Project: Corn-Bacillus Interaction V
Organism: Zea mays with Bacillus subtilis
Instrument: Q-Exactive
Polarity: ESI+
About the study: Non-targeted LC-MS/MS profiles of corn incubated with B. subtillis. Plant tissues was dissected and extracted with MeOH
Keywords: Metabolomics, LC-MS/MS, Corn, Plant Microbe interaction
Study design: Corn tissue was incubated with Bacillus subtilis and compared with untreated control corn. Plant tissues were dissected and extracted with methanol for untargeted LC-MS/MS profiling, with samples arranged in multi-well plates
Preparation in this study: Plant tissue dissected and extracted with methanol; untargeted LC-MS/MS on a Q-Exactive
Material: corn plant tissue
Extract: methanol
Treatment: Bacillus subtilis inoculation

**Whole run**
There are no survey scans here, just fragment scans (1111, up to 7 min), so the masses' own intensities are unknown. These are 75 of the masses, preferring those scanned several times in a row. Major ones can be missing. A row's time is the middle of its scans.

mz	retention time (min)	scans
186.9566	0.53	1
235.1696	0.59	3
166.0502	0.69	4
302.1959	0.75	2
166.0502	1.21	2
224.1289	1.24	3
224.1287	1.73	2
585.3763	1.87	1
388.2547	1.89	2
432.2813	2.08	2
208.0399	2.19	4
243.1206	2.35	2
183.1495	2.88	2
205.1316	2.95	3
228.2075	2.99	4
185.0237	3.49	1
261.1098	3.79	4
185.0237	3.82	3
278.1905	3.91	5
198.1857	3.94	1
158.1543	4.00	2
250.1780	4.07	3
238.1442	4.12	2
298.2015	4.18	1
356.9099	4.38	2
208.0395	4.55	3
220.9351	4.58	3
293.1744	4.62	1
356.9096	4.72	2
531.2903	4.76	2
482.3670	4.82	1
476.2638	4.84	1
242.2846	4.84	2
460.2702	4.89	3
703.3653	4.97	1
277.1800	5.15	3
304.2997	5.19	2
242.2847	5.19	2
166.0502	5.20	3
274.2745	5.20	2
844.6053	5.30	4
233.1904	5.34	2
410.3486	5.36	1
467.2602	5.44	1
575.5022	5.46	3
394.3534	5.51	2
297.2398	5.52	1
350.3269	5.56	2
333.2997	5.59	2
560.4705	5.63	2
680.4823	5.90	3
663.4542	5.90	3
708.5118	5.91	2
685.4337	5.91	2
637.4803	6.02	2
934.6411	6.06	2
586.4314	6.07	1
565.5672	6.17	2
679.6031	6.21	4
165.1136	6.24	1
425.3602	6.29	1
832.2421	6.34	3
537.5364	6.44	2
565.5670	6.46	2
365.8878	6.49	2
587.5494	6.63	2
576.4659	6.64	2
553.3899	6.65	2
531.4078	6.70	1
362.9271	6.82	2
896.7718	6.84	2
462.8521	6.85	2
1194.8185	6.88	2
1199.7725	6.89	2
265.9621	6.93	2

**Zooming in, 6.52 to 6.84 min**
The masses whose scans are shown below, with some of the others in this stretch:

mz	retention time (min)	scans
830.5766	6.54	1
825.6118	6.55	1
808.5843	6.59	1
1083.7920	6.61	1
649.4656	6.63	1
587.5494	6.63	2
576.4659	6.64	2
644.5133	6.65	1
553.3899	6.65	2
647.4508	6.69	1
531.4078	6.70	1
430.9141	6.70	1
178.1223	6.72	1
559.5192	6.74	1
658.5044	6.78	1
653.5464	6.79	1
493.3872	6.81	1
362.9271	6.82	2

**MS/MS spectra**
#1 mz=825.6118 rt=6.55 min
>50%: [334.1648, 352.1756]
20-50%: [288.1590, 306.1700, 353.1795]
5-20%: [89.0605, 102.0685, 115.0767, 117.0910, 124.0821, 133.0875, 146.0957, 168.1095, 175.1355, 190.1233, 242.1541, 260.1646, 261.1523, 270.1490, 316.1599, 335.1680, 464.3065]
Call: No formula scored well. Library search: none.

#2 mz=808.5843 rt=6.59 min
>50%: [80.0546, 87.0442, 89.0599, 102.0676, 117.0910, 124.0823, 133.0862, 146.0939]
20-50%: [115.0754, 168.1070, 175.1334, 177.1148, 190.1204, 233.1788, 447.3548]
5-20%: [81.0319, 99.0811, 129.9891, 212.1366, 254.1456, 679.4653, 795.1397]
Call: No formula scored well. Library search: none.

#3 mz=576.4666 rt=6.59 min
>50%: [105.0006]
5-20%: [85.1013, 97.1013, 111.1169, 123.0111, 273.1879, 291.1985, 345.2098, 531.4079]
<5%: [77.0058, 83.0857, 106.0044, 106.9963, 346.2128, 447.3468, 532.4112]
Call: Ion C32H66NO5S+, likely [M+NH4]+ of C32H62O5S; structure open. Estimated probability 0.81. Class: Carboxylic acids and derivatives.
Chance of each structure for C32H62O5S [M+NH4]+:
- 19% CCCCCCCCCCCCCCOC(=O)CCS(=O)CCC(=O)OCCCCCCCCCCCC (in silico)
- 81% other
Peaks:
- 531.4079 C30H59O5S+ (loss of C2H7N)
- 291.1985 C15H31O3S+
- 273.1879 C15H29O2S+
- 123.0111 C3H7O3S+
- 111.1169 C8H15+
- 105.0006 C3H5O2S+
- 97.1013 C7H13+
- 85.1013 C6H13+
- 77.0058 C2H5OS+

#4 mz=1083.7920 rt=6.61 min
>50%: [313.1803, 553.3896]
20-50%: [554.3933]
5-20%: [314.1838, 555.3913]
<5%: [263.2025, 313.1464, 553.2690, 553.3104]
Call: Tentative composition C60H116NaO10S2+. Another ion of the same compound would help confirm this. Some main peaks are unassigned, so the spectrum may be mixed.

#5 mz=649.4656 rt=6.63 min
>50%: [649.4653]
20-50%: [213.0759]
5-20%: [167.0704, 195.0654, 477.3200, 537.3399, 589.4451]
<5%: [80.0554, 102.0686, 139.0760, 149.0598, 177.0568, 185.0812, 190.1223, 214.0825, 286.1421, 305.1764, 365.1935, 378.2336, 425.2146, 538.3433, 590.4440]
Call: Ion C36H66NaO8+, likely [M+Na]+ of C36H66O8; structure open. Estimated probability 0.83. Class: Carboxylic acids and derivatives. A better scan would help confirm this.
Peaks:
- 649.4653 precursor
- 589.4451 C34H62NaO6+ (loss of C2H4O2)
- 537.3399 C28H50NaO8+
- 477.3200 C26H46NaO6+
- 425.2146 C20H34NaO8+
- 365.1935 C18H30NaO6+
- 305.1764 C18H25O4+
- 286.1421 C14H22O6+•
- 213.0759 C10H13O5+
- 195.0654 C10H11O4+
- 185.0812 C9H13O4+
- 167.0704 C9H11O3+
- 149.0598 C9H9O2+
- 139.0760 C8H11O2+

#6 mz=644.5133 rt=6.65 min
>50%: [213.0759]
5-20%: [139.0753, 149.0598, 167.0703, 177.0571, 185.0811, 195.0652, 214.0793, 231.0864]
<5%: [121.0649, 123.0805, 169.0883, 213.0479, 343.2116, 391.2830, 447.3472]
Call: Appears at about the same time as scan 5, and the two masses fit one molecule, C36H66O8, as [M+Na]+ there and [M+NH4]+ here. So this ion is probably C36H70NO8+.
Peaks:
- 231.0864 C10H15O6+
- 213.0759 C10H13O5+
- 195.0652 C10H11O4+
- 185.0811 C9H13O4+
- 167.0703 C9H11O3+
- 149.0598 C9H9O2+
- 139.0753 C8H11O2+
- 121.0649 C8H9O+

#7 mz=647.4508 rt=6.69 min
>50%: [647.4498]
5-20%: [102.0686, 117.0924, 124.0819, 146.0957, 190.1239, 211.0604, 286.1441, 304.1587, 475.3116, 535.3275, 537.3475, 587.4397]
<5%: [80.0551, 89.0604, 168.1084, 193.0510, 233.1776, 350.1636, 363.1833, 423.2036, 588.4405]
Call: Composition C36H64NaO8+; not identified further. A better scan would help confirm this.

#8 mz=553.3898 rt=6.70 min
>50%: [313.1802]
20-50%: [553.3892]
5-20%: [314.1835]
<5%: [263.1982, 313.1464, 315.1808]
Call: Ion C30H58NaO5S+, likely [M+Na]+ of C30H58O5S; structure open. Estimated probability 0.71.
Chance of each structure for C30H58O5S [M+Na]+:
- 37% Didodecyl 3,3'-sulphinylbispropionate, CCCCCCCCCCCCOC(=O)CC[S+]([O-])CCC(=O)OCCCCCCCCCCCC
- 63% other
Peaks:
- 553.3892 precursor
- 313.1802 C15H30NaO3S+
- 313.1464 C14H26NaO4S+

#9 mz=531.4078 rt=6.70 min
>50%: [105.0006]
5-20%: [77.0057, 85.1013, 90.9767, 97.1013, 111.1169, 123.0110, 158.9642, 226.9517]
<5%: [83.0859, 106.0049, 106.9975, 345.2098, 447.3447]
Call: Appears at about the same time as scan 8, and together they fit one molecule, C30H58O5S, as [M+Na]+ there and [M+H]+ here. The ion is then C30H59O5S+.
Chance of each structure for C30H58O5S [M+H]+:
- 20% Didodecyl 3,3'-sulphinylbispropionate, CCCCCCCCCCCCOC(=O)CC[S+]([O-])CCC(=O)OCCCCCCCCCCCC
- 7% CCCCCCCCCCCCOC(=O)CCSCC(O)C(=O)OCCCCCCCCCCCC
- 6% CCCCCCCCCCCCOC(=O)CCSCCC(=O)OCCCCCCCCCCCCO (in silico)
- 5% CCCCCCCCCCCCOC(=O)CCSCCC(=O)OCCCCCCC(O)CCCCC
- 62% other
Peaks:
- 345.2098 C18H33O4S+
- 123.0110 C3H7O3S+
- 111.1169 C8H15+
- 105.0006 C3H5O2S+
- 97.1013 C7H13+
- 85.1013 C6H13+
- 77.0057 C2H5OS+

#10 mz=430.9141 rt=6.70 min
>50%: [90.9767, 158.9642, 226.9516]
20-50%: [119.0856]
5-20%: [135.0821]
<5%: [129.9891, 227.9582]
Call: Likely salt cluster ion. Estimated probability 0.84.

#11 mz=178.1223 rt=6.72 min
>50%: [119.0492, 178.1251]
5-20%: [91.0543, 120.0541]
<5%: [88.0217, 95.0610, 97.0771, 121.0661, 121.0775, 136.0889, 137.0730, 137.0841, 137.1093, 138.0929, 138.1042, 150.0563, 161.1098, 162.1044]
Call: Precursor loses C3H9N to 119.0492. Formula candidates: C11H16NO+ 0.64. The first would be C11H15NO as [M+H]+. Assuming C11H16NO+: peaks explained: 119.0492 C8H7O+, 91.0543 C7H7+. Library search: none.

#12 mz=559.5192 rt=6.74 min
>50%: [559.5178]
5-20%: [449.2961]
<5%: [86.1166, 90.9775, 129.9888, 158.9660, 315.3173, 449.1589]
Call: Tentative composition C36H67N2O2+. A better scan would help confirm this.

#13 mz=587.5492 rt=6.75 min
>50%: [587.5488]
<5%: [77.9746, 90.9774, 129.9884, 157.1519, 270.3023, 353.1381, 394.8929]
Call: Tentative composition C36H72N2NaO2+. Another ion of the same compound would help confirm this.

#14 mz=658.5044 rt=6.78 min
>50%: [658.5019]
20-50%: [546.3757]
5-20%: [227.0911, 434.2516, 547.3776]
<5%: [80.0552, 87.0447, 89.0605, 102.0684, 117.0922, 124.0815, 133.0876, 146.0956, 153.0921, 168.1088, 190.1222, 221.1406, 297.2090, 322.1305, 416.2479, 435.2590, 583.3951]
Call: No formula scored well. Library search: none.

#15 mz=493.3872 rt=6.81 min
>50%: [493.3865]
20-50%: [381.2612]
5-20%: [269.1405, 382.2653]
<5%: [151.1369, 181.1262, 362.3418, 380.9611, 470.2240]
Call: Tentative composition C28H54NaO5+. A better scan would help confirm this. Estimated probability 0.81.
Chance of each structure for C28H54O5 [M+Na]+:
- 10% hexadecyl 2-(2-octan-4-yloxy-2-oxoethoxy)acetate, CCCCCCCCCCCCCCCCOC(=O)COCC(=O)OC(CCC)CCCC
- 90% other
Peaks:
- 493.3865 precursor
- 381.2612 C20H38NaO5+

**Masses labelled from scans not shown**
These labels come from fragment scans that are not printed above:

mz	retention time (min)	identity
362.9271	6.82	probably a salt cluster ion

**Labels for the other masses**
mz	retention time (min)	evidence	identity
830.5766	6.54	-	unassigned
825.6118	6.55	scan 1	unassigned
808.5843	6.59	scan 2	unassigned
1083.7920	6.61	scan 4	tentatively C60H116NaO10S2+ (the spectrum may be mixed)
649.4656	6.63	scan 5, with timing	probably [M+Na]+ of the molecule that gives 644.5133 (C36H66O8)
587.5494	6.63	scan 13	tentatively C36H72N2NaO2+
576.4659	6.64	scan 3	probably C32H62O5S [M+NH4]+
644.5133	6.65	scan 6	probably C36H66O8 [M+NH4]+
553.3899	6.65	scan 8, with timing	probably [M+Na]+ of the molecule that gives 531.4078 (C30H58O5S)
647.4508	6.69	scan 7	probably C36H64NaO8+
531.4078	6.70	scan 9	probably C30H58O5S [M+H]+
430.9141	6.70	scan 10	probably a salt cluster ion
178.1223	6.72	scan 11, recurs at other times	unassigned (perhaps background, or a peak's tail)
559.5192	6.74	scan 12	tentatively C36H67N2O2+
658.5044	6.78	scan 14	unassigned
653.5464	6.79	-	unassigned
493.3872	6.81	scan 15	tentatively C28H54NaO5+

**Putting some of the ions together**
- At 6.65 min, 2 masses probably come from one molecule, C36H66O8: 644.5133 [M+NH4]+ and 649.4656 [M+Na]+.
- At 6.70 min, 2 masses probably come from one molecule, C30H58O5S: 531.4078 [M+H]+ and 553.3899 [M+Na]+.